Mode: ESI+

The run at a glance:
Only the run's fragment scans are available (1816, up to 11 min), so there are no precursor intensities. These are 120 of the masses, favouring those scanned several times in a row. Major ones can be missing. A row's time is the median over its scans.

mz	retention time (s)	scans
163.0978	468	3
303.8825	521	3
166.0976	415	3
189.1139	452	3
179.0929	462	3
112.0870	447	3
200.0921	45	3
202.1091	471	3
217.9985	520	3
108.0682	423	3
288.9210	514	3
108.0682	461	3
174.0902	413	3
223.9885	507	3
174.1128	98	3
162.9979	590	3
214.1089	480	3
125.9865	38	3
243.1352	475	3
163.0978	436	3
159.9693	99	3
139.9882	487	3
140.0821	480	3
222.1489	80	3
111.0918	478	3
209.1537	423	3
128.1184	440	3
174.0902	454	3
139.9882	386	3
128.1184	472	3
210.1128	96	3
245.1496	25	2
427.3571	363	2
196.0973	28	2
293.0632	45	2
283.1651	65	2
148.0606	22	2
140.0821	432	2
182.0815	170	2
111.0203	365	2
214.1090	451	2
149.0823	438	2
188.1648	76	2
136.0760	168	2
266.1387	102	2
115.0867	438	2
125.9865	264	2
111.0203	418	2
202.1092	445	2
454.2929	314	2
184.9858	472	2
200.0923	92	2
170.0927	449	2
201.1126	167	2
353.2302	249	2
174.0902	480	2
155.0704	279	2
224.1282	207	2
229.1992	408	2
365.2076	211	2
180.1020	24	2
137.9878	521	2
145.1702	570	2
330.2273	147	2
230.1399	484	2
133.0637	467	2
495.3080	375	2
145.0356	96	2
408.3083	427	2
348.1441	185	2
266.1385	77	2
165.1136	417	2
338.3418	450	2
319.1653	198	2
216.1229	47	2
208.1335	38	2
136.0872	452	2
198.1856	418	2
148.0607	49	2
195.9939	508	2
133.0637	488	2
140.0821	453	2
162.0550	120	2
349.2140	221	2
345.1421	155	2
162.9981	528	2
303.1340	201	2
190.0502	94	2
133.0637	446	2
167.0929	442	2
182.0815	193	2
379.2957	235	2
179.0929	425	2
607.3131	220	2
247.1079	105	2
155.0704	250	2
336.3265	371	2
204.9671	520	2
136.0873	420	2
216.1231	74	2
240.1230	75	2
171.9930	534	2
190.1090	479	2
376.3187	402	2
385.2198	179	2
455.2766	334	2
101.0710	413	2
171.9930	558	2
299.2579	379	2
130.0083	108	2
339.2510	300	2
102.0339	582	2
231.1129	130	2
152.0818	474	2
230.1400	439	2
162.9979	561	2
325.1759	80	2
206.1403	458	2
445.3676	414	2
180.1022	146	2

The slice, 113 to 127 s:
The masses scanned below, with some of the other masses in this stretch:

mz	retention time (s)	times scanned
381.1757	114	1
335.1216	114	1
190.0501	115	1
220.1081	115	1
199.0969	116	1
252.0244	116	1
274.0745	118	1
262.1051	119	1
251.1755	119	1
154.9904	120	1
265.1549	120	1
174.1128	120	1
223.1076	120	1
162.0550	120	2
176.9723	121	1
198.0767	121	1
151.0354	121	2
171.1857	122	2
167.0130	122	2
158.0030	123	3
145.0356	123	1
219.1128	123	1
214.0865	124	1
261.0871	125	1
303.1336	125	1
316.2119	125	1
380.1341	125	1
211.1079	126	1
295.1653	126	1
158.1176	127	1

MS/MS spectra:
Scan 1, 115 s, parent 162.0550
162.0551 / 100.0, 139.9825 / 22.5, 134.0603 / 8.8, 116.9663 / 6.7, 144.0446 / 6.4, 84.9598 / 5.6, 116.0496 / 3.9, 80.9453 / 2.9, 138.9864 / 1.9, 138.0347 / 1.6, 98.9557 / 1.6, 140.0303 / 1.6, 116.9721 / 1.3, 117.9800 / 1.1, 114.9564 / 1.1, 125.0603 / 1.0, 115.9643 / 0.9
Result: Ion formula C9H8NO2+; adduct and structure open. May be an in-source fragment.

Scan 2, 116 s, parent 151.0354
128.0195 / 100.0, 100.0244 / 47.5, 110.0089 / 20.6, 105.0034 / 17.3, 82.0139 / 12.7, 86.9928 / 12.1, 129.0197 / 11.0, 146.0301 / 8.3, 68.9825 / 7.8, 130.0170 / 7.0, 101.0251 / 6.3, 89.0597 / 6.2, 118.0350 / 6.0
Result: Reads as magnesium adduct ion (MgC5H7N2O2+). (p = 0.79)

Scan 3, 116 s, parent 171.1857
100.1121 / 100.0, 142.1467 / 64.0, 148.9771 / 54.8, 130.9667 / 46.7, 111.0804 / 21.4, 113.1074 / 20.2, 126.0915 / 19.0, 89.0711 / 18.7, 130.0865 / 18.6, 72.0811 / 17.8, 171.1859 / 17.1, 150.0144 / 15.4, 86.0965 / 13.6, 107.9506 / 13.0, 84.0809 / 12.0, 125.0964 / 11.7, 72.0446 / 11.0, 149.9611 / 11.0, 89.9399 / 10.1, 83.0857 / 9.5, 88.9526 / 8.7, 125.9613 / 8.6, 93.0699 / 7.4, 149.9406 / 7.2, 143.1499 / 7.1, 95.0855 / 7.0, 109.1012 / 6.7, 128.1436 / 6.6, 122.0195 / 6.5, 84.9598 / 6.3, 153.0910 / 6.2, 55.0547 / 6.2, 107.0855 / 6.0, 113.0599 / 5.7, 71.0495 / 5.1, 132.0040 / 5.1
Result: C10H23N2+; most likely C10H22N2 as [M+H]+. No structure assigned.

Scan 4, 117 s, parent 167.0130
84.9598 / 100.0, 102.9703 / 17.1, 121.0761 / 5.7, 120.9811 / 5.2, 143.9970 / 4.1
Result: Reads as inorganic or metal-containing ion. (p = 0.80)

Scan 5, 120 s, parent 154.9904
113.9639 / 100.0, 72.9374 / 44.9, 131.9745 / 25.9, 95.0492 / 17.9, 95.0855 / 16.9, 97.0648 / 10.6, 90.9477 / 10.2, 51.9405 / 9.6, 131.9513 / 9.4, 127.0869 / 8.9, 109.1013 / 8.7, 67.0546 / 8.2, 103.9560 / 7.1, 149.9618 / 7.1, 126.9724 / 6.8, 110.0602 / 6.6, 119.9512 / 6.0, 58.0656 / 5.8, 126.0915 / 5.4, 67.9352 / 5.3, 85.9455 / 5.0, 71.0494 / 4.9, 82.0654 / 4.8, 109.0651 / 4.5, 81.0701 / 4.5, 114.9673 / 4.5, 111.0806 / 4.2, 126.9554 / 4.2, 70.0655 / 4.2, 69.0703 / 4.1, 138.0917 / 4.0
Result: Reads as iron adduct ion (FeC4H7N2O+). (p = 0.96)

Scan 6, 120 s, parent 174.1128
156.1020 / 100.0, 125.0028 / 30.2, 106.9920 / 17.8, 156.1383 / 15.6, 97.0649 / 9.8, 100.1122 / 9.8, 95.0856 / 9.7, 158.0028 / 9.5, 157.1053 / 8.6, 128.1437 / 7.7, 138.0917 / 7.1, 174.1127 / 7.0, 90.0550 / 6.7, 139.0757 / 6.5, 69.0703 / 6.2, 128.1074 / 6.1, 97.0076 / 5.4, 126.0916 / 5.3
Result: C8H16NO3+; most likely C8H15NO3 as [M+H]+. No structure assigned. (p = 0.77).
Peak formulas, by exact mass: m/z 174.1127 C8H16NO3+ (precursor) | m/z 156.1020 C8H14NO2+ (loss of H2O) | m/z 139.0757 C8H11O2+ (loss of H2O + NH3) | m/z 138.0917 C8H12NO+ (loss of 2 H2O) | m/z 128.1074 C7H14NO+ (loss of CH2O2) | m/z 126.0916 C7H12NO+ (loss of CH4O2) | m/z 100.1122 C6H14N+ (loss of C2H2O3) | m/z 97.0649 C6H9O+ (loss of C2H7NO2) | m/z 95.0856 C7H11+ (loss of CH5NO3) | m/z 90.0550 C3H8NO2+ (loss of C5H8O) | m/z 69.0703 C5H9+

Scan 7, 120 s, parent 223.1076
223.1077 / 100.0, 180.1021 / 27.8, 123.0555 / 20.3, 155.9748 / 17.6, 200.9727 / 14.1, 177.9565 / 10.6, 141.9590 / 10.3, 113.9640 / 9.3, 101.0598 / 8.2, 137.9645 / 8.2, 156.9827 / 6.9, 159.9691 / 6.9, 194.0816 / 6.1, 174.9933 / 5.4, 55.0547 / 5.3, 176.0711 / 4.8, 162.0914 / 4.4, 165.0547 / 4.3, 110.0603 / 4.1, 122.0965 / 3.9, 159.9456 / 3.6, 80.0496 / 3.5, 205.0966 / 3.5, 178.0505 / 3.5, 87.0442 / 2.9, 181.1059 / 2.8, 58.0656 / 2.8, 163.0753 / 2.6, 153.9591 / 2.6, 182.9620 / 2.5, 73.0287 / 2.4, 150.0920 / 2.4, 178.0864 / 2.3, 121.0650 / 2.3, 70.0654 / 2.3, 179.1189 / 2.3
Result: [M]+ of C11H15N2O3; best candidate, uncertain: 5-(3-carbamoylpyridin-1-ium-1-yl)pentanoic acid, NC(=O)c1ccc[n+](CCCCC(=O)O)c1. (p = 0.50).
Peak formulas, by exact mass: m/z 223.1077 C11H15N2O3+ (precursor) | m/z 205.0966 C11H13N2O2+ (loss of H2O) | m/z 194.0816 C10H12NO3+ (loss of CH3N) | m/z 180.1021 C10H14NO2+ (loss of HNCO) | m/z 179.1189 C10H15N2O+ (loss of CO2) | m/z 178.0864 C10H12NO2+ (loss of CH3NO) | m/z 178.0505 C9H8NO3+ (loss of C2H7N) | m/z 176.0711 C10H10NO2+ (loss of CH5NO) | m/z 165.0547 C9H9O3+ (loss of C2H6N2) | m/z 163.0753 C10H11O2+ (loss of CH4N2O) | m/z 162.0914 C10H12NO+ (loss of CH3NO2) | m/z 150.0920 C9H12NO+ (loss of C2H3NO2) | m/z 123.0555 C6H7N2O+ | m/z 122.0965 C8H12N+ | m/z 121.0650 C8H9O+ | m/z 110.0603 C6H8NO+ | m/z 101.0598 C5H9O2+ | m/z 87.0442 C4H7O2+ | m/z 80.0496 C5H6N+ | m/z 73.0287 C3H5O2+ | m/z 70.0654 C4H8N+ | m/z 58.0656 C3H8N+ | m/z 55.0547 C4H7+
Structure candidates for C11H15N2O3 [M]+, most likely first: 5-(3-carbamoylpyridin-1-ium-1-yl)pentanoic acid, NC(=O)c1ccc[n+](CCCCC(=O)O)c1 (50%) | 5-(4-carbamoylpyridin-1-ium-1-yl)pentanoic acid, NC(=O)c1cc[n+](CCCCC(=O)O)cc1 (6%) | not listed (44%)

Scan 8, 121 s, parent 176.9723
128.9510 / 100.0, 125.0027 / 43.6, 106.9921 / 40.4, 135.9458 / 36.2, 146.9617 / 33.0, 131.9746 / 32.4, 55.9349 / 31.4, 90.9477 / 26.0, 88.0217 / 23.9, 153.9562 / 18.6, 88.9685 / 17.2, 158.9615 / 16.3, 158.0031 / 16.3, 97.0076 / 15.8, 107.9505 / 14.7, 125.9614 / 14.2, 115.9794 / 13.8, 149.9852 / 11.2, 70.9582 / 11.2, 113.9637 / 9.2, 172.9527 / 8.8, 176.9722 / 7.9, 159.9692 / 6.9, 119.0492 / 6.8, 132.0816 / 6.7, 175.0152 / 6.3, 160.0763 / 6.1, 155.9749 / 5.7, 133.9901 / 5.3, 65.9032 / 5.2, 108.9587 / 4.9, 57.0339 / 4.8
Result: Reads as inorganic or metal-containing ion. (p = 0.80)

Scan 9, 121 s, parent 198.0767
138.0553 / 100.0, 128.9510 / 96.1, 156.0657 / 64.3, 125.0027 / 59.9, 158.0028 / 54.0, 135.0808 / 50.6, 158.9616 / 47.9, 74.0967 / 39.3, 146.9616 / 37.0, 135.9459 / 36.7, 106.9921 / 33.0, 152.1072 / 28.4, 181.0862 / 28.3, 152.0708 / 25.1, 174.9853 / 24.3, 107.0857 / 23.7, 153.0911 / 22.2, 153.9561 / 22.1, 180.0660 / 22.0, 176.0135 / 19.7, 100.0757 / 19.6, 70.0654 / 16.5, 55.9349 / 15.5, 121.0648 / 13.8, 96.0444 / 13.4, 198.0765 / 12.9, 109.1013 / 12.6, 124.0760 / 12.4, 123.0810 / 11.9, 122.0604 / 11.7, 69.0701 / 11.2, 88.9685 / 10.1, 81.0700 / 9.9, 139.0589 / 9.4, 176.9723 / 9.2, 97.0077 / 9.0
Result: C9H12NO4+; most likely C9H11NO4 as [M+H]+. No structure assigned. Some main peaks are unassigned, so the spectrum may be mixed.

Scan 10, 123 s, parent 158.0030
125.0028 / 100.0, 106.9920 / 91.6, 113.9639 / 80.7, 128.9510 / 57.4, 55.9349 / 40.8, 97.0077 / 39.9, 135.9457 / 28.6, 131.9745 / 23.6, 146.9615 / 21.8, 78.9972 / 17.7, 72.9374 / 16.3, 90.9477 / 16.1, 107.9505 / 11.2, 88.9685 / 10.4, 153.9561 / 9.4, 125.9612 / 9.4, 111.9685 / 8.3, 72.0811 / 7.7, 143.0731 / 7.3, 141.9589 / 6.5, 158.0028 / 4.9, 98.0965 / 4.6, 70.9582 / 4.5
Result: Reads as iron adduct ion (FeC5H10O2+). A better scan would help confirm this. (p = 0.95)

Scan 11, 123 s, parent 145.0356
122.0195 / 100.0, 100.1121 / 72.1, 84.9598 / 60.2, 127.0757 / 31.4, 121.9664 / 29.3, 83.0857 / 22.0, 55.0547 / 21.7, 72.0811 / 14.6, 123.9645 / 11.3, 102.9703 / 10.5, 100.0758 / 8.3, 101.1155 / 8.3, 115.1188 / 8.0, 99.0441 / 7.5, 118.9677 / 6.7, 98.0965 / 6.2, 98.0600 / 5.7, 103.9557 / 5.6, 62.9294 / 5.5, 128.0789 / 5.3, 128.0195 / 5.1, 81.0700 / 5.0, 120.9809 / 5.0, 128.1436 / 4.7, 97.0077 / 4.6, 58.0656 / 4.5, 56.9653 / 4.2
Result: Low-mass fragments fit 99.0441 C5H7O2+.

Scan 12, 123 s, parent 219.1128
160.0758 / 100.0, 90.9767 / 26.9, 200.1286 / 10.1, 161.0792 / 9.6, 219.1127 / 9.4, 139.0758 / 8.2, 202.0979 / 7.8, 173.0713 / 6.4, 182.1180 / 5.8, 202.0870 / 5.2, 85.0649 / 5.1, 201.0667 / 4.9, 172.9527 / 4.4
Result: [M+H]+ of C12H14N2O2; probably N-Acetylserotonin, CC(=O)NCCc1c[nH]c2ccc(O)cc12 or a near isomer. (p = 0.76). Likely class: Indoles and derivatives.
Peak formulas, by exact mass: m/z 219.1127 C12H15N2O2+ (precursor) | m/z 202.0870 C12H12NO2+ (loss of NH3) | m/z 173.0713 C10H9N2O+ (loss of C2H6O) | m/z 160.0758 C10H10NO+ (loss of C2H5NO) | m/z 139.0758 C8H11O2+ (loss of C4H4N2) | m/z 85.0649 C5H9O+
Structure candidates for C12H14N2O2 [M+H]+, most likely first: N-Acetylserotonin, CC(=O)NCCc1c[nH]c2ccc(O)cc12 (34%) | not listed (66%)

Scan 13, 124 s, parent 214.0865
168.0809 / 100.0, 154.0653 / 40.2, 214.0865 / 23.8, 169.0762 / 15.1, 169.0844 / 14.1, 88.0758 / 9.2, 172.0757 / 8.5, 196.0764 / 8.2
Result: Ion formula C13H12NO2+; adduct and structure open. (p = 1.00).
Peak formulas, by exact mass: m/z 214.0865 C13H12NO2+ (precursor) | m/z 196.0764 C13H10NO+ (loss of H2O) | m/z 172.0757 C11H10NO+ (loss of C2H2O) | m/z 168.0809 C12H10N+ (loss of CH2O2) | m/z 154.0653 C11H8N+ (loss of C2H4O2)

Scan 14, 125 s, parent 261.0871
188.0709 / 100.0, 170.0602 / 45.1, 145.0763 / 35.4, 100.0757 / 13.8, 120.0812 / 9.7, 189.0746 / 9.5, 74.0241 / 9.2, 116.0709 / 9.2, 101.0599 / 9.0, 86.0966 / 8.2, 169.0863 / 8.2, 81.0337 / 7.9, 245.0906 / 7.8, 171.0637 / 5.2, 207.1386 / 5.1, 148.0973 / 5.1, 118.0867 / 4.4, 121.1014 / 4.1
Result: [M+H]+ of C13H12N2O4; best candidate, uncertain: O=C(O)C1Cc2c([nH]c3ccccc23)C(C(=O)O)N1. (p = 0.52).
Peak formulas, by exact mass: m/z 188.0709 C11H10NO2+ (loss of C2H3NO2) | m/z 170.0602 C11H8NO+ (loss of C2H5NO3) | m/z 145.0763 C9H9N2+ | m/z 120.0812 C8H10N+ | m/z 101.0599 C5H9O2+ | m/z 81.0337 C5H5O+ | m/z 74.0241 C2H4NO2+
Structure candidates for C13H12N2O4 [M+H]+, most likely first: O=C(O)C1Cc2c([nH]c3ccccc23)C(C(=O)O)N1 (52%) | O=CC(=O)NC(Cc1c[nH]c2ccccc12)C(=O)O (in silico) (3%) | not listed (45%)

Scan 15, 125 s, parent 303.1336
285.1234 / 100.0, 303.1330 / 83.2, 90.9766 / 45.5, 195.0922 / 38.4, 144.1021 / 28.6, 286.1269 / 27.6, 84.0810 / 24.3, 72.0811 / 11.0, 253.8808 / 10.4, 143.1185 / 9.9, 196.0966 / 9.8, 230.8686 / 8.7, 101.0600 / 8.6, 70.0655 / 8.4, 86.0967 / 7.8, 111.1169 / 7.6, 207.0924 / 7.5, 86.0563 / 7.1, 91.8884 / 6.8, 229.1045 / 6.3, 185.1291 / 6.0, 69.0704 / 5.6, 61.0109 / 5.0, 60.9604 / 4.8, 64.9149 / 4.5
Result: C16H19N2O4+; most likely C16H18N2O4 as [M+H]+. No structure assigned. (p = 0.77).
Peak formulas, by exact mass: m/z 303.1330 C16H19N2O4+ (precursor) | m/z 285.1234 C16H17N2O3+ (loss of H2O) | m/z 207.0924 C14H11N2+ | m/z 195.0922 C13H11N2+ | m/z 144.1021 C7H14NO2+ | m/z 111.1169 C8H15+ | m/z 101.0600 C5H9O2+ | m/z 86.0967 C5H12N+ | m/z 84.0810 C5H10N+ | m/z 72.0811 C4H10N+ | m/z 70.0655 C4H8N+ | m/z 69.0704 C5H9+
Structure candidates for C16H18N2O4 [M+H]+, most likely first: Aspergillspin B, OCC(O)C(O)CC(O)c1nccc2c1[nH]c1ccccc12 (53%) | not listed (47%)

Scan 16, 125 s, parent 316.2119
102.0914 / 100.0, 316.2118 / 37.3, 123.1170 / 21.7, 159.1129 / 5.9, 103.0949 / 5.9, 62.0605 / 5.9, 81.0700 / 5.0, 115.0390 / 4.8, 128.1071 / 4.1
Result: C16H30NO5+; most likely C16H29NO5 as [M+H]+. No structure assigned. (p = 0.90). Likely class: Fatty Acyls.
Peak formulas, by exact mass: m/z 316.2118 C16H30NO5+ (precursor) | m/z 128.1071 C7H14NO+ | m/z 123.1170 C9H15+ | m/z 115.0390 C5H7O3+ | m/z 102.0914 C5H12NO+ | m/z 81.0700 C6H9+ | m/z 62.0605 C2H8NO+
Structure candidates for C16H29NO5 [M+H]+, most likely first: COC(=O)CCC(=O)OCCN1C(C)(C)CC(O)CC1(C)C (11%) | CC1(C)CC(OC(=O)CCCC(=O)O)CC(C)(C)N1CCO (in silico) (3%) | COC(=O)CCC(=O)OC1CC(C)(C)N(CCO)C(C)(C)C1 (in silico) (3%) | not listed (83%)

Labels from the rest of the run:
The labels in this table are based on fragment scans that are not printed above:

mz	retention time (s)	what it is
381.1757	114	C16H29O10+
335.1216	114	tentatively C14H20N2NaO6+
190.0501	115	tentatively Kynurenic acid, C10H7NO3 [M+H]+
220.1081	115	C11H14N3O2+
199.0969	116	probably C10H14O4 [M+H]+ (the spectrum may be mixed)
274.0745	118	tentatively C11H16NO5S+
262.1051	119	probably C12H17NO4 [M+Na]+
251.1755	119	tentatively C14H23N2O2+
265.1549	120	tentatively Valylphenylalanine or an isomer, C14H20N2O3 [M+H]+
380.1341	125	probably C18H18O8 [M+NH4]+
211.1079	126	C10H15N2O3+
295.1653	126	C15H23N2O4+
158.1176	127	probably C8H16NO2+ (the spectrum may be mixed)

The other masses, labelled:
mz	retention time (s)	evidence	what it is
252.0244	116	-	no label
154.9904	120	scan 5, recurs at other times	probably an iron adduct ion (perhaps background, or a peak's tail)
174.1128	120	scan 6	probably C8H15NO3 [M+H]+
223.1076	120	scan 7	tentatively 5-(3-carbamoylpyridin-1-ium-1-yl)pentanoic acid, C11H15N2O3 [M]+
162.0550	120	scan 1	probably C9H8NO2+
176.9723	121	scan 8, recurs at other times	probably an inorganic or metal-containing ion (perhaps background, or a peak's tail)
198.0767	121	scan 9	probably C9H11NO4 [M+H]+ (the spectrum may be mixed)
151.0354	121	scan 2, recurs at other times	probably a magnesium adduct ion (perhaps background, or a peak's tail)
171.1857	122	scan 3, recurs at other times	probably C10H22N2 [M+H]+ (perhaps background, or a peak's tail)
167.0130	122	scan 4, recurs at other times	probably an inorganic or metal-containing ion (perhaps background, or a peak's tail)
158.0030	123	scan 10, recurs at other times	probably an iron adduct ion (perhaps background, or a peak's tail)
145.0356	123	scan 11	no label
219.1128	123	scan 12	likely N-Acetylserotonin or an isomer, C12H14N2O2 [M+H]+
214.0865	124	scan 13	C13H12NO2+
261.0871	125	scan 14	tentatively O=C(O)C1Cc2c([nH]c3ccccc23)C(C(=O)O)N1, C13H12N2O4 [M+H]+
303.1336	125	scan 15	probably C16H18N2O4 [M+H]+
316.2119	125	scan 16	probably C16H29NO5 [M+H]+